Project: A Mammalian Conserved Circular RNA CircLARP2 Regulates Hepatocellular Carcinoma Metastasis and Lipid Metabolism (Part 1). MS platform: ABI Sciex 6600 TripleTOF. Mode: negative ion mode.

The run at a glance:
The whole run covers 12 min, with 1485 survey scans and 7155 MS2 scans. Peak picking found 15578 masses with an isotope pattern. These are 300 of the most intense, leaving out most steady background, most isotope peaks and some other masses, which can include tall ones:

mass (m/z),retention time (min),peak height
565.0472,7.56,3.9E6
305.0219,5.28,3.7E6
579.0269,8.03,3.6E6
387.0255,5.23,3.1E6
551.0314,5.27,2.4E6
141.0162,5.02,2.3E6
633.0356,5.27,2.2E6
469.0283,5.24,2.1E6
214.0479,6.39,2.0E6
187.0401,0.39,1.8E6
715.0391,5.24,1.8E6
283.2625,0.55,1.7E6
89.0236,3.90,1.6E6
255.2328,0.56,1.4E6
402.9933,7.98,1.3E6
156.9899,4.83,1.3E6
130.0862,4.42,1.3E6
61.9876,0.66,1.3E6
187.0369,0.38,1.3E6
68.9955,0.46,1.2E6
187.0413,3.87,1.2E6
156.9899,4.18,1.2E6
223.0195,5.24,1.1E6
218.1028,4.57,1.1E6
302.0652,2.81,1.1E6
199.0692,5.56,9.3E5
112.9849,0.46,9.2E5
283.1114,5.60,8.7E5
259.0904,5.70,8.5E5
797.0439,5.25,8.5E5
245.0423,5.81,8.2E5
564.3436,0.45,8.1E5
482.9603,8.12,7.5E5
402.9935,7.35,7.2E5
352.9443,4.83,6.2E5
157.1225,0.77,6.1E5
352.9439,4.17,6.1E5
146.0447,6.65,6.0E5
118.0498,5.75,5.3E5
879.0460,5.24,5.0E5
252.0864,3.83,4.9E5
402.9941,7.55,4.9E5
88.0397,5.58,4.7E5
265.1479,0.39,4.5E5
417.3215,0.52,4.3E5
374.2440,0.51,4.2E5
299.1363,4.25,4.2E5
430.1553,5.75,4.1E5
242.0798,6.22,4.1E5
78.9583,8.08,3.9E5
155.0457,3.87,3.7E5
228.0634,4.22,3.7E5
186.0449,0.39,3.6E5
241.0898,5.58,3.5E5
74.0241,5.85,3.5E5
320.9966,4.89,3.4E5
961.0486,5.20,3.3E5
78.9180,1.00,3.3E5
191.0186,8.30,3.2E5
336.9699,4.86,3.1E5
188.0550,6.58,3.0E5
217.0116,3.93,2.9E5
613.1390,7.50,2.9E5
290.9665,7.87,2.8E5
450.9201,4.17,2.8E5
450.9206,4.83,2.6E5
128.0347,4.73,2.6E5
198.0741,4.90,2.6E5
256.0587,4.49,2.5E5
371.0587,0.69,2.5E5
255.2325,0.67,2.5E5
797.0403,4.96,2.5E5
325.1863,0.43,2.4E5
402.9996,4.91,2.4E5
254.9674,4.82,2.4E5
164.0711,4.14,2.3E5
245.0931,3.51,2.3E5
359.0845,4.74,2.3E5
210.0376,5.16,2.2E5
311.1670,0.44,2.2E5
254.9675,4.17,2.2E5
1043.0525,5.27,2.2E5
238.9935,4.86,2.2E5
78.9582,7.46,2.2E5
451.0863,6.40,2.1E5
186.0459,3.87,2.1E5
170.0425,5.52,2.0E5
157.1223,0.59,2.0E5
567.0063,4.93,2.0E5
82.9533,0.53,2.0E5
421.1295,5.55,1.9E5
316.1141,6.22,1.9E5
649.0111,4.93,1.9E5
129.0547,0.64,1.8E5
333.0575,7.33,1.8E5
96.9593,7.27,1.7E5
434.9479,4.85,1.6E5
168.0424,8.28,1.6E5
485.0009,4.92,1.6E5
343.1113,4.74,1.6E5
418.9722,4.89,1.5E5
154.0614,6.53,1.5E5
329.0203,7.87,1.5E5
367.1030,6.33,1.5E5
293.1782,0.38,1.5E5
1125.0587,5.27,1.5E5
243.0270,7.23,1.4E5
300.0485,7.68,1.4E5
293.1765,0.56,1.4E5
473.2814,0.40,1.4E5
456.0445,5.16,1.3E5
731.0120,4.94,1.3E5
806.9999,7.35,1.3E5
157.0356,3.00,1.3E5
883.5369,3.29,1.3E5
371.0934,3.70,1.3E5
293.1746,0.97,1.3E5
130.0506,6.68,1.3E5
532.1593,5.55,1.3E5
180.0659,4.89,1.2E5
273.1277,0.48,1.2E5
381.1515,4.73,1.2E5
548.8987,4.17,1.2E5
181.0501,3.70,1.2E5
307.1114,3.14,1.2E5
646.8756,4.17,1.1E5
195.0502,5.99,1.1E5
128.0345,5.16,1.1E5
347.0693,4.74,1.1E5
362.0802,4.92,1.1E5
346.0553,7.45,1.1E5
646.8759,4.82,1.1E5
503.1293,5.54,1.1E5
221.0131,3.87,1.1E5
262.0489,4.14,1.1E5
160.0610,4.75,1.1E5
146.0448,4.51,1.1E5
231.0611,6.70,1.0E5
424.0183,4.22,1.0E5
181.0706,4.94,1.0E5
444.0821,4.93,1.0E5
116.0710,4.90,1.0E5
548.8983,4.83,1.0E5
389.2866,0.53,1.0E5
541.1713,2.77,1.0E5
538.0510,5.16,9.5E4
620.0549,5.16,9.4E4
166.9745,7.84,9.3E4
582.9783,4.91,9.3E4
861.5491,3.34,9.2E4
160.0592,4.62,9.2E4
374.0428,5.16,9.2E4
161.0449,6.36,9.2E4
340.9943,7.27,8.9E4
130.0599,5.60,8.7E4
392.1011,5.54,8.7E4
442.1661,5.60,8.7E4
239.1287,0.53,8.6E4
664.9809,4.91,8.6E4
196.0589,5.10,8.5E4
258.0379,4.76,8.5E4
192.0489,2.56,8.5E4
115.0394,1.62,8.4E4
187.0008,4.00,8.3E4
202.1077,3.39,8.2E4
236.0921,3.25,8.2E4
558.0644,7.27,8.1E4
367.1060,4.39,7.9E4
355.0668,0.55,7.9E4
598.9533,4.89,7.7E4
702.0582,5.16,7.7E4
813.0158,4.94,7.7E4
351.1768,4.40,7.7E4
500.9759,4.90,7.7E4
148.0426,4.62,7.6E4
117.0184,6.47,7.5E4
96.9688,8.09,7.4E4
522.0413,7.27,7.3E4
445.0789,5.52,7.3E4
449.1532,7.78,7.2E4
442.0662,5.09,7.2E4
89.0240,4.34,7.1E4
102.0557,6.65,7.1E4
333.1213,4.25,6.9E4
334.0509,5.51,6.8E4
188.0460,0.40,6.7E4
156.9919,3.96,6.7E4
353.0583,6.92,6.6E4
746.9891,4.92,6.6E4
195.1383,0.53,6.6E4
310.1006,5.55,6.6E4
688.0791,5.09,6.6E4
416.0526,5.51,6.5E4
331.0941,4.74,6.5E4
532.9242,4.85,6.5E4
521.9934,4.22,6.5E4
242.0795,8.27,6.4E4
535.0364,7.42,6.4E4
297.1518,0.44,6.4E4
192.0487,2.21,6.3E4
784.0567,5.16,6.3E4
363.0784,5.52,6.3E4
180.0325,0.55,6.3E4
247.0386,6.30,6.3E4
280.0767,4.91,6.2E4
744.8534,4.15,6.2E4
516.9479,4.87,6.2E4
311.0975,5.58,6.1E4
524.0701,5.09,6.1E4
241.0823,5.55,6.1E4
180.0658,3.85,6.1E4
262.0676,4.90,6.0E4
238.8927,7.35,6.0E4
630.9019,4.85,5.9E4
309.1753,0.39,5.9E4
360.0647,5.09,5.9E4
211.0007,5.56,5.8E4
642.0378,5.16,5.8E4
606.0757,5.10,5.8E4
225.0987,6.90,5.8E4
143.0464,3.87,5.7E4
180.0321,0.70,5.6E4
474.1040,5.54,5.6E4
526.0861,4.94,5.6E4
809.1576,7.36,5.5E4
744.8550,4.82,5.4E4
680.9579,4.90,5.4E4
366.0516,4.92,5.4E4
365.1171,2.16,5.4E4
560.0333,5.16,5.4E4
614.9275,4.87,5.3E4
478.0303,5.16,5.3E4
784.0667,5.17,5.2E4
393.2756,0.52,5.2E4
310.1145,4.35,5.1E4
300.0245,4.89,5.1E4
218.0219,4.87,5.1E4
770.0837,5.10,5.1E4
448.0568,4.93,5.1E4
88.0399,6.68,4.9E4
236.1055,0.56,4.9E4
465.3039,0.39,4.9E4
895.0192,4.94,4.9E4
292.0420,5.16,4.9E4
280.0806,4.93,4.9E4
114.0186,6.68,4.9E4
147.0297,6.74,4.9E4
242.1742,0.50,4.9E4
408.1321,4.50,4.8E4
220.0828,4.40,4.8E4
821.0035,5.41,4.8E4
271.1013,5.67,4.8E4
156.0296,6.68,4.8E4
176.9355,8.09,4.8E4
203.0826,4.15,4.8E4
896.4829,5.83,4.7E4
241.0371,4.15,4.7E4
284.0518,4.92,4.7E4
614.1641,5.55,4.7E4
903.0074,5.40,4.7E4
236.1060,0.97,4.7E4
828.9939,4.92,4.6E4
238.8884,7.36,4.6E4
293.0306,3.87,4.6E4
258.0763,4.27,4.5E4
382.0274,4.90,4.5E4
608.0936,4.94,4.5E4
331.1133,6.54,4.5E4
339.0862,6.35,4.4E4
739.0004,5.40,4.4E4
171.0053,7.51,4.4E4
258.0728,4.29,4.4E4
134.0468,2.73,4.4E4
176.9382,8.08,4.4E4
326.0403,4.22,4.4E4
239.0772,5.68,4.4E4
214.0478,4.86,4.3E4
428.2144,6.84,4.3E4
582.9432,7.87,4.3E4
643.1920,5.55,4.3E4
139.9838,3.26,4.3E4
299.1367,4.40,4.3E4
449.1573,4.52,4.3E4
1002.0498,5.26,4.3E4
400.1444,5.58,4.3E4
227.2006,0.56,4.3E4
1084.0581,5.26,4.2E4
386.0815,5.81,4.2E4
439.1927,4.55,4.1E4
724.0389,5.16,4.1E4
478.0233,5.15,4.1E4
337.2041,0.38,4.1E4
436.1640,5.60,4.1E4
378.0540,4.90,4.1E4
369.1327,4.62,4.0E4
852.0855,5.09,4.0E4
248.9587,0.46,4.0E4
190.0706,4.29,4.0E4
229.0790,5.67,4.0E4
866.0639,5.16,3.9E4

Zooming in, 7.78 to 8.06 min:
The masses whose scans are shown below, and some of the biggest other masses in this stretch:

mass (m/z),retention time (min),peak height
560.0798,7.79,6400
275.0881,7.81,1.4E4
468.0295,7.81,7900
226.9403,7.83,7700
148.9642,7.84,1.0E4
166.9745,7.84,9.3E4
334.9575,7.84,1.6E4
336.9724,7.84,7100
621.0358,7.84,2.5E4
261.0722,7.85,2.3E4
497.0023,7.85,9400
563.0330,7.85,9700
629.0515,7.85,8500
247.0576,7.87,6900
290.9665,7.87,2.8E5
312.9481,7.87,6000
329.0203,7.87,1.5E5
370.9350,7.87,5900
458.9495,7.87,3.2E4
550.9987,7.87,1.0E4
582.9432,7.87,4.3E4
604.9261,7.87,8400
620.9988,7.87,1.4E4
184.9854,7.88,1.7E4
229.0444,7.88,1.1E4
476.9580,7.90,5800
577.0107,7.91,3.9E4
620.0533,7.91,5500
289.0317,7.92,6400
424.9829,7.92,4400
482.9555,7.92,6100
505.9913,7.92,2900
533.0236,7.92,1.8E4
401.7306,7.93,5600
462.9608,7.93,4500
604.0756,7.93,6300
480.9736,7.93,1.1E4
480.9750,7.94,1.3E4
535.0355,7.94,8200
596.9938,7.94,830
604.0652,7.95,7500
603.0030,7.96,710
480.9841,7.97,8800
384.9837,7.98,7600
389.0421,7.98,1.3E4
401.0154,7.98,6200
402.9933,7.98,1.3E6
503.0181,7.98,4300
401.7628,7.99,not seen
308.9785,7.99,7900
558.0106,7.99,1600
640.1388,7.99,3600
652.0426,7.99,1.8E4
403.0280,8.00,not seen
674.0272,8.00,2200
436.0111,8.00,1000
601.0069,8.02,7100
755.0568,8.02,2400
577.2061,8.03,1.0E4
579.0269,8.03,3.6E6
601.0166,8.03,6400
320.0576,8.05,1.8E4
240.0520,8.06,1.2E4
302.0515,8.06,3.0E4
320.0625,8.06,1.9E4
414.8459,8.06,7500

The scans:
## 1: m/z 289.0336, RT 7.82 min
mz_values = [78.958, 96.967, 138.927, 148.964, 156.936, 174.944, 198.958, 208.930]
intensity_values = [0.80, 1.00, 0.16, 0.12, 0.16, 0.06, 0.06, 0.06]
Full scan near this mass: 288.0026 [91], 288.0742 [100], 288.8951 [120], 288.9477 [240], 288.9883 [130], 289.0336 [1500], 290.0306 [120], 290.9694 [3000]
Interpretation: Fragments: 174.944 C4O6P-, 148.964 C3H2O5P-. The ion is C7H14O10P-. Much of the strong signal is not assigned to this ion.

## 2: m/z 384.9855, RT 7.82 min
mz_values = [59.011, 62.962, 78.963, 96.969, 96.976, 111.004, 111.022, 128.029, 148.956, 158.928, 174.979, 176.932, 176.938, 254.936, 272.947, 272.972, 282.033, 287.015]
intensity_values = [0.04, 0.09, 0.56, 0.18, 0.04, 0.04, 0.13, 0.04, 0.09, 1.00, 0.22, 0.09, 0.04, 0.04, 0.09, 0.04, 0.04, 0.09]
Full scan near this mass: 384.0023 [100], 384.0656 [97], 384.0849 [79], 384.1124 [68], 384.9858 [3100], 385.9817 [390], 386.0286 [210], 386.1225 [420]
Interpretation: Assigned ions: 174.979 C5H4O5P-, 96.969 H2O4P-. Ion C9H11N2O11P2-, likely [M-H]- of C9H12N2O11P2; structure open. Much of the strong signal is not assigned to this ion.

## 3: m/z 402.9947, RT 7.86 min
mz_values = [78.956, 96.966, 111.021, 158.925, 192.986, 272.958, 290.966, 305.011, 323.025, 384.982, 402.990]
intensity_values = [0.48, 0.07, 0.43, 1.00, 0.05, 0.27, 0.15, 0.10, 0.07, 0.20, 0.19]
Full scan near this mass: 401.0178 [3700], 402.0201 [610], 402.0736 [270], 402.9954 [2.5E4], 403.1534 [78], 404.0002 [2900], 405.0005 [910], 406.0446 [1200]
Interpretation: Peaks explained: 384.982 C9H11N2O11P2-, 272.958 C5H7O9P2-. The ion is C9H13N2O12P2-. Much of the strong signal is not assigned to this ion.

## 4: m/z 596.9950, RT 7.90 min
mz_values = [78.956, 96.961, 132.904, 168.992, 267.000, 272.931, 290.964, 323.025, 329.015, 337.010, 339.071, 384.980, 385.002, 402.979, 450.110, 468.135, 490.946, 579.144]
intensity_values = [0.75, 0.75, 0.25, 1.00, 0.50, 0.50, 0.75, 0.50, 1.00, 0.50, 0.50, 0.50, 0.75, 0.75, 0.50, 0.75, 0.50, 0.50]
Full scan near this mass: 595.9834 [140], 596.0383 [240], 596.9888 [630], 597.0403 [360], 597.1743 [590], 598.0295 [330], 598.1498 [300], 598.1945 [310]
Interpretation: Ion formula probably C14H20N2O18P3-. This ion alone may not settle the call. Confidence 0.54.

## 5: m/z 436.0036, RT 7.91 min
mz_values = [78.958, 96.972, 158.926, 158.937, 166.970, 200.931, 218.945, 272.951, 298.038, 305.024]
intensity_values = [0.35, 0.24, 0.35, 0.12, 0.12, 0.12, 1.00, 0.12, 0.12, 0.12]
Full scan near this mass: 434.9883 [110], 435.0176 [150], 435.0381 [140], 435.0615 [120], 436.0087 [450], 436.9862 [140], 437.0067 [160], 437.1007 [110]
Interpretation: Likely inorganic or metal-containing ion. Confidence 0.80.

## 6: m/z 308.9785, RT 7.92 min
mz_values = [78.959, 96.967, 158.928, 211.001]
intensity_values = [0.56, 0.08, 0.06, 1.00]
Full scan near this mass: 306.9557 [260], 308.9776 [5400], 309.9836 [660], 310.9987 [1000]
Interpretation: Assigned ions: 211.001 C5H8O7P-, 78.959 O3P-. Likely Ribulose 1,5-bisphosphate, O=C(COP(=O)(O)O)C(O)C(O)COP(=O)(O)O or a close isomer (C5H12O11P2, [M-H]-). Confidence 0.76.
Chance of each structure for C5H12O11P2 [M-H]-: Ribulose 1,5-bisphosphate, O=C(COP(=O)(O)O)C(O)C(O)COP(=O)(O)O (0.15) | Ribose 1,5-bisphosphate, O=P(O)(O)OCC1OC(OP(=O)(O)O)C(O)C1O (0.12) | O=P(O)(O)OP(=O)(O)OCC1OC(O)C(O)C1O (0.06) | ribose 1-diphosphate, O=P(O)(O)OP(=O)(O)OC1OC(CO)C(O)C1O (0.05) | something else (0.62)

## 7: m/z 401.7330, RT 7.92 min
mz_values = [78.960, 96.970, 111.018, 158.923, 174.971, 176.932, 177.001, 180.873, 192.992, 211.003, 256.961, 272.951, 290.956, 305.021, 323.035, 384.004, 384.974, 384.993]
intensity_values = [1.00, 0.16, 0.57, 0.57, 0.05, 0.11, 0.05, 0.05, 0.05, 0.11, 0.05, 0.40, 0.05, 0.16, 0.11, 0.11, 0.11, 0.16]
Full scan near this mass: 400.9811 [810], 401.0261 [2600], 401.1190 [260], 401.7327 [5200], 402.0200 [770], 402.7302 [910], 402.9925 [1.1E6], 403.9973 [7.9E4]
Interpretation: Likely inorganic or metal-containing ion. Confidence 0.80.

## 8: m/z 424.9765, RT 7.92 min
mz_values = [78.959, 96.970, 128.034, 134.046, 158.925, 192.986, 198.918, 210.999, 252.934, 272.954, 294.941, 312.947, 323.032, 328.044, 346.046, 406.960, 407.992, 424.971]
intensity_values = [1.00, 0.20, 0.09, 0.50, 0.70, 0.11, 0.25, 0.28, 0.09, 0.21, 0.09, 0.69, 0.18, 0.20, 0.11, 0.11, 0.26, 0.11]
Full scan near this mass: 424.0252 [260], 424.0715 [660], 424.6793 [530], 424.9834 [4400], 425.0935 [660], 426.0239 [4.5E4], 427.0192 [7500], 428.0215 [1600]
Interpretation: Likely Uridine 5'-diphosphate, O=c1ccn(C2OC(COP(=O)(O)OP(=O)(O)O)C(O)C2O)c(=O)[nH]1 (C9H14N2O12P2, [M+Na-2H]-). Confidence 0.76. Likely class: Pyrimidine nucleotides. This ion alone may not settle the call.

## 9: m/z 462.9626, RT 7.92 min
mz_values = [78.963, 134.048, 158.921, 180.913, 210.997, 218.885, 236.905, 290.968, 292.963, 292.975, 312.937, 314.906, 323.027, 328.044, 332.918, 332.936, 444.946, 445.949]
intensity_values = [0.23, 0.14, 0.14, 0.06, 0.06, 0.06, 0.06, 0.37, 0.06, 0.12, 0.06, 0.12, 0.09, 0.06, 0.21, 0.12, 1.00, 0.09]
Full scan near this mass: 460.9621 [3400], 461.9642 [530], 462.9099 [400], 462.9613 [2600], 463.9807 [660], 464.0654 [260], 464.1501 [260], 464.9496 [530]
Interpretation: Likely inorganic or metal-containing ion. Confidence 0.65.

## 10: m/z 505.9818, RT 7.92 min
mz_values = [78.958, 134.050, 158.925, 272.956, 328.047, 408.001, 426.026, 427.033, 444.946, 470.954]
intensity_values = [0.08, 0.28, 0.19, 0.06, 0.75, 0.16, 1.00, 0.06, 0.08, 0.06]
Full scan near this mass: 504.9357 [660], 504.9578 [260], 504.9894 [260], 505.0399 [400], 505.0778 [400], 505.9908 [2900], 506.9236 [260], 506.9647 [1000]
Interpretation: Assigned ions: 408.001 C10H11N5O9PS-, 328.047 C8H14N3O9S-. The ion is C10H14N5O13P2S-. Confidence 0.91. Likely class: Purine nucleotides.

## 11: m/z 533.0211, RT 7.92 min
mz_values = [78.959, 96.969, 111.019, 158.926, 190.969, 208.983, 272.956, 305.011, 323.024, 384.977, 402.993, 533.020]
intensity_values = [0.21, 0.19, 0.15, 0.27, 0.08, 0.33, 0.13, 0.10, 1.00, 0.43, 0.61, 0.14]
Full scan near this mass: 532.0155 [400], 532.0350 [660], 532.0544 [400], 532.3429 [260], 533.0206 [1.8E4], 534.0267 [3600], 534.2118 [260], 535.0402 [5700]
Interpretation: Fragments: 323.024 C10H11O12-, 305.011 C5H9N2O13-, 111.019 C4H3N2O2-, 96.969 H2O4P-, 78.959 O3P-. The ion is C14H19N2O16P2-. Confidence 1.00. Likely class: Pyrimidine nucleotides.

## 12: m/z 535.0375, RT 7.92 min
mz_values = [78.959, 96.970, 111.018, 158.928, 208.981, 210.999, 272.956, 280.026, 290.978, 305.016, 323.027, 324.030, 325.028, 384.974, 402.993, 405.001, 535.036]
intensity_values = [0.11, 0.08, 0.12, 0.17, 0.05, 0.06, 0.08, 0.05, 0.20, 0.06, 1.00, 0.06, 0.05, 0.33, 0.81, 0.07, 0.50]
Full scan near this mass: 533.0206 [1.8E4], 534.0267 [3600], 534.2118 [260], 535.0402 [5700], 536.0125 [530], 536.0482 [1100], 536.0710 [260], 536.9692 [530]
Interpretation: Ion formula probably C14H21N2O16P2-. This ion alone may not settle the call. Confidence 0.59.

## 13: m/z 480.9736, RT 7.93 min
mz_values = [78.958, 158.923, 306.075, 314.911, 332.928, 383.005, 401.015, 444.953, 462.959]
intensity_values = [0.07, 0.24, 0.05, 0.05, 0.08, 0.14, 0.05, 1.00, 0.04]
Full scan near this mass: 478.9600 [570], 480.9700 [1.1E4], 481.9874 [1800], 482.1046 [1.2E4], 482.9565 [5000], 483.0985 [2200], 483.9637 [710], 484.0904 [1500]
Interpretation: Likely inorganic or metal-containing ion. Confidence 0.80.

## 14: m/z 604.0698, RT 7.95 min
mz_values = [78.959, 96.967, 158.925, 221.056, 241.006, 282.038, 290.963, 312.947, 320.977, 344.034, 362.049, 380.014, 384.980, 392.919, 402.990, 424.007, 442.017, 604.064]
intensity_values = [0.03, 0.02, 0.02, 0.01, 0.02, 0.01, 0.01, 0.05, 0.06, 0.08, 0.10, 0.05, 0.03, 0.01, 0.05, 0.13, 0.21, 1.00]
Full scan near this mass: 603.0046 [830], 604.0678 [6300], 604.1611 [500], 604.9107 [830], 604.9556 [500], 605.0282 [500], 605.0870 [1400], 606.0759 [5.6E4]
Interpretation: Level 3: C16H25N5O16P2 | [M-H]- | Guanosine diphosphate mannose or isomer | c1(N)nc(=O)c2ncn(C3OC(COP(=O)(O)OP(=O)(O)OC4OC(CO)C(O)C(O)C4O)C(O)C3O)c2[nH]1. Compound class: Nucleosides, nucleotides, and analogues / Purine nucleotides.

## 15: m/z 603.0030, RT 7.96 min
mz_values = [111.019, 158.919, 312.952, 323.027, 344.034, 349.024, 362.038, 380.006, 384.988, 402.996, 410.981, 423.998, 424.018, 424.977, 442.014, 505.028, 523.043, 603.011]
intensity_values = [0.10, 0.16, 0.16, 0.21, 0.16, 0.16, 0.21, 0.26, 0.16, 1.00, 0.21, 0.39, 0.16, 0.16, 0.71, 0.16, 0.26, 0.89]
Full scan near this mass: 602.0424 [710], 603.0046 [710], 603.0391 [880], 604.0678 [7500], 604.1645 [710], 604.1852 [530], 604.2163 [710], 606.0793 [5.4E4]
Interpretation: Low-mass fragments fit 111.019 C4H3N2O2-. The spectrum may be mixed.

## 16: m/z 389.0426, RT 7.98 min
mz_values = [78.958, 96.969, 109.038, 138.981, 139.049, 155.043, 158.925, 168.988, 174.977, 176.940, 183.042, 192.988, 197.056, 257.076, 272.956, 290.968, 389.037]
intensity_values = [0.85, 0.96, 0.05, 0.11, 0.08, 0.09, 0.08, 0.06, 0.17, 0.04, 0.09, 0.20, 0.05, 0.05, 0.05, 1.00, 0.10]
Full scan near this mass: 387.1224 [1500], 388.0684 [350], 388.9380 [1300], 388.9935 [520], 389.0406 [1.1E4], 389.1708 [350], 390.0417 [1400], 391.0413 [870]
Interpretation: Ion C10H18N2O10PS-, likely [M+CH3COO]- of C8H15N2O8PS; structure open. Confidence 0.79. Likely class: Carboxylic acids and derivatives. This ion alone may not settle the call.

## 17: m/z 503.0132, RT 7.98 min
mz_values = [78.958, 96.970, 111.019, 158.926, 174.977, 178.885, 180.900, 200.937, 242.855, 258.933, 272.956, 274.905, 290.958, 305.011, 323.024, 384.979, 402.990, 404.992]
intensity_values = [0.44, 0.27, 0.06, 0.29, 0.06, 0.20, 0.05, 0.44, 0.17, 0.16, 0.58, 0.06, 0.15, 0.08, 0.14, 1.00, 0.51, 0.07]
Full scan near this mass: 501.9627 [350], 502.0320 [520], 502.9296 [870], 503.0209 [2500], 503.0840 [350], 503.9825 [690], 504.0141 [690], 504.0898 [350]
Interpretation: Likely inorganic or metal-containing ion. Confidence 0.80.

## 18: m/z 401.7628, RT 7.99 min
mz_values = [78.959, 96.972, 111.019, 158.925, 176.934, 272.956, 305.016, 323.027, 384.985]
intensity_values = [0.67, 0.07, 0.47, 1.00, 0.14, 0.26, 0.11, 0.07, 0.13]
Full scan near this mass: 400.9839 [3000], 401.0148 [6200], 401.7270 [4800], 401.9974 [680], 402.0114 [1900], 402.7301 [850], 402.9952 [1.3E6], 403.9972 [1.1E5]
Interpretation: Likely inorganic or metal-containing ion. Confidence 0.80.

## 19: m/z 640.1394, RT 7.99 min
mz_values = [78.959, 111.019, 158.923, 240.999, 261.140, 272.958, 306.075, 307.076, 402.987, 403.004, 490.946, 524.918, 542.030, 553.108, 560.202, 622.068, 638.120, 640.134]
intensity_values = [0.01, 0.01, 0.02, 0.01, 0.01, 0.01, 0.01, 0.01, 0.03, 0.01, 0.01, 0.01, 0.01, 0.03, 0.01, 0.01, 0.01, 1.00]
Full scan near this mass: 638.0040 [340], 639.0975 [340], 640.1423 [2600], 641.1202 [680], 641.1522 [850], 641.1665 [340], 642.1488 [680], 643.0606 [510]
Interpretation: Low-mass fragments fit 111.019 C4H3N2O2-.

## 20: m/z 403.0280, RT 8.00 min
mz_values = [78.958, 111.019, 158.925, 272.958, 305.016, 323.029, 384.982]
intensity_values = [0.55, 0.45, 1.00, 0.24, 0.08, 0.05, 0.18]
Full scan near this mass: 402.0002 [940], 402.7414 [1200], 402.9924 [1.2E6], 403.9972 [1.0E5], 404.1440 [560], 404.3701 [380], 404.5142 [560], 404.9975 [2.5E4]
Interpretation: Likely inorganic or metal-containing ion. Confidence 0.80.

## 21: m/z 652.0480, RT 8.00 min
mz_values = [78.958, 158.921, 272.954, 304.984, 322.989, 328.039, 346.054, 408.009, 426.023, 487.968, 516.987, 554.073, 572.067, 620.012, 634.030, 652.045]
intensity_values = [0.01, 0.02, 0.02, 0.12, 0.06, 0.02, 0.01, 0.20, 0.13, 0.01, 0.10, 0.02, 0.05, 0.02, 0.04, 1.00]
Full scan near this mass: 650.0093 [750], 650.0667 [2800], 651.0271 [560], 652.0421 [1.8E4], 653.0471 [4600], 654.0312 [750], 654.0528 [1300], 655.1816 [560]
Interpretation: Ion C16H25N5O17P3-, likely [M-H]- of C16H26N5O17P3; structure open. Confidence 0.85. Likely class: Purine nucleotides.

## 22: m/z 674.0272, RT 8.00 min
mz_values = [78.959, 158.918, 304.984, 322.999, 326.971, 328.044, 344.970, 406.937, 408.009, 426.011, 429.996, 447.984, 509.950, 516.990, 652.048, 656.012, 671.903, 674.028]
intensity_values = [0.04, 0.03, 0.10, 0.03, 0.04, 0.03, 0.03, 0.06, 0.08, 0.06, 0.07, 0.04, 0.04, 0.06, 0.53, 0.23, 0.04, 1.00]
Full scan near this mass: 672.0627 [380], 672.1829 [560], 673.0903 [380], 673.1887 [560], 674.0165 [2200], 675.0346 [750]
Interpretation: Ion C16H24N5NaO17P3-, likely [M+Na-2H]- of C16H26N5O17P3; structure open. This ion alone may not settle the call. Confidence 0.84.

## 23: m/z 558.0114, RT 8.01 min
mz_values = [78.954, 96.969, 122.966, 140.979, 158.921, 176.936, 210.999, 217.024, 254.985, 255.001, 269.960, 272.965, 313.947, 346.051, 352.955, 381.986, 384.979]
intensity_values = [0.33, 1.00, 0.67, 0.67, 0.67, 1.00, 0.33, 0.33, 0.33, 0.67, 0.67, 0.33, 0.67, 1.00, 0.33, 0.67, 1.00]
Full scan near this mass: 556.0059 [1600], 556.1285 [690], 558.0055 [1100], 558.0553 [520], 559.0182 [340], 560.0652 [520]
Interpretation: Likely inorganic or metal-containing ion. Confidence 0.65.

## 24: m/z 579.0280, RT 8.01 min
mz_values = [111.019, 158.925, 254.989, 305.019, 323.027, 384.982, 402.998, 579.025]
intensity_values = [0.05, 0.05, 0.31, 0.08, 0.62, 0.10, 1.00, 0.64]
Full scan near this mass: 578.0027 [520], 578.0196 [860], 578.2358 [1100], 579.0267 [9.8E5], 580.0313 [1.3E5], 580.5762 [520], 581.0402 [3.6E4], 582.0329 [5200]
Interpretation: Level 3: C15H22N2O18P2 | [M-H]- | Uridine 5'-diphosphoglucuronic acid or isomer | O=P(O)(OC1OC(C(=O)O)C(O)C(O)C1O)OP(=O)(O)OCC1OC(n2ccc(=O)[nH]c2=O)C(O)C1O. (Nucleosides, nucleotides, and analogues / Pyrimidine nucleotides)

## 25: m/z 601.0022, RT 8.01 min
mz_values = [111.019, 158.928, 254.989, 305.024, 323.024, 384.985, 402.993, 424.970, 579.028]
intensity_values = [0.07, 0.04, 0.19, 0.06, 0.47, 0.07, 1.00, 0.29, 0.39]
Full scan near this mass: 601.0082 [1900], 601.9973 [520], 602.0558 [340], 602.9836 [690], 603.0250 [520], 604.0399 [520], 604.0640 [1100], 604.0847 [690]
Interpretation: Elutes with scan 24, and together they fit one molecule, C15H22N2O18P2, as [M-H]- there and [M+Na-2H]- here. From this scan alone: Neutral losses: C6H8O6 to 424.970. Low-mass fragments fit 111.019 C4H3N2O2-.

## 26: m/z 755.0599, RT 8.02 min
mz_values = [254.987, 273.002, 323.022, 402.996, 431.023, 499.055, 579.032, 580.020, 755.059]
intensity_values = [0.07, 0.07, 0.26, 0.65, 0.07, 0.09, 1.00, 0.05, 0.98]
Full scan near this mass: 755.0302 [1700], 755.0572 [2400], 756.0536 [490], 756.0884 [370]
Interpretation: Ion C21H29N2O24P2-, likely [M-H]- of C21H30N2O24P2; structure open.

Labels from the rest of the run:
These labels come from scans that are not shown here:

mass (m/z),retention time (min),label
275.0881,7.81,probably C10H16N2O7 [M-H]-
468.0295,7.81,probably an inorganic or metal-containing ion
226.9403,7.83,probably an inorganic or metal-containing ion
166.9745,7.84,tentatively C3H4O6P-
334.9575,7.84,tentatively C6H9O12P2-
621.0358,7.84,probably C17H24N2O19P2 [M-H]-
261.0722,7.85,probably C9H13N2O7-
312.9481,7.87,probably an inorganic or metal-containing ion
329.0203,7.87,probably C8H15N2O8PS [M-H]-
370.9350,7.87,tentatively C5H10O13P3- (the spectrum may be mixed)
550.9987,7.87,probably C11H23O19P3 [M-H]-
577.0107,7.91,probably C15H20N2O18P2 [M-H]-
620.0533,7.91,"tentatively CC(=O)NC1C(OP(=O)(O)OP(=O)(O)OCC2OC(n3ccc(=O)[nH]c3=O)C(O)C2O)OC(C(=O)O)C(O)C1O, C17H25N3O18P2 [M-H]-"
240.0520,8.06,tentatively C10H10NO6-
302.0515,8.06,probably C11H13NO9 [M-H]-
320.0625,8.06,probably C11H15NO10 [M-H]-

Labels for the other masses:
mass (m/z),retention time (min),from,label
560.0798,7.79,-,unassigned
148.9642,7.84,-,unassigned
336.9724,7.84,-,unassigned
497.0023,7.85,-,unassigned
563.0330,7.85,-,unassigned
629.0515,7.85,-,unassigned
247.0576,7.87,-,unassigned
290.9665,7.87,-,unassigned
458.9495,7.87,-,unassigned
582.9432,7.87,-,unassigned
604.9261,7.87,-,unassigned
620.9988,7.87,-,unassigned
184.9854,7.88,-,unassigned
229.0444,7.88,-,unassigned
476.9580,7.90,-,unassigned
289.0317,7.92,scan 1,probably C7H14O10P- (the spectrum may be mixed)
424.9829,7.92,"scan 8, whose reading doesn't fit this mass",unassigned
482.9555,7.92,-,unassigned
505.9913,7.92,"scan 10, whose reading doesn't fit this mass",unassigned
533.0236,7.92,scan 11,C14H19N2O16P2-
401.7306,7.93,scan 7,probably an inorganic or metal-containing ion
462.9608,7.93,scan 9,probably an inorganic or metal-containing ion
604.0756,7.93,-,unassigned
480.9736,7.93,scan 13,probably an inorganic or metal-containing ion
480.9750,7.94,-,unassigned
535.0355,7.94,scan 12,tentatively C14H21N2O16P2-
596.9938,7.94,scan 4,tentatively C14H20N2O18P3-
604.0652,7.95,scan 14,"tentatively Guanosine diphosphate mannose or an isomer, C16H25N5O16P2 [M-H]-"
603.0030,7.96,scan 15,unassigned
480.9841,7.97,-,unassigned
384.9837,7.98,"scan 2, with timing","C9H11N2O11P2-, probably an in-source fragment of the molecule that gives 402.9933 (C9H13N2O12P2-)"
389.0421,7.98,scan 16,probably C8H15N2O8PS [M+CH3COO]-
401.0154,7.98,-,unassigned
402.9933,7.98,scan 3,probably C9H13N2O12P2- (the spectrum may be mixed)
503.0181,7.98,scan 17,probably an inorganic or metal-containing ion
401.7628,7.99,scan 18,"probably an inorganic or metal-containing ion (not in the survey scan, so doubtful)"
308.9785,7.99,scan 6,"likely Ribulose 1,5-bisphosphate or an isomer, C5H12O11P2 [M-H]-"
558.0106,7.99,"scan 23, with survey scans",probably an isotope peak of 556.0164
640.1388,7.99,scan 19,unassigned
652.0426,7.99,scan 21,probably C16H26N5O17P3 [M-H]-
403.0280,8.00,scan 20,"probably an inorganic or metal-containing ion (not in the survey scan, so doubtful)"
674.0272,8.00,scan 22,probably C16H26N5O17P3 [M+Na-2H]-
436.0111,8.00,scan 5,probably an inorganic or metal-containing ion
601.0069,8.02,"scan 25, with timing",probably [M+Na-2H]- of the molecule that gives 579.0269 (tentatively Uridine 5'-diphosphoglucuronic acid or an isomer)
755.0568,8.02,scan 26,probably C21H30N2O24P2 [M-H]-
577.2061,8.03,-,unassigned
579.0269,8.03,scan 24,"tentatively Uridine 5'-diphosphoglucuronic acid or an isomer, C15H22N2O18P2 [M-H]-"
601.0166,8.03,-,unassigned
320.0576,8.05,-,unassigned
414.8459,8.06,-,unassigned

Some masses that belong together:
- At 8.03 min, 2 masses probably come from one molecule, tentatively Uridine 5'-diphosphoglucuronic acid or an isomer (C15H22N2O18P2): 579.0269 [M-H]- and 601.0069 [M+Na-2H]-.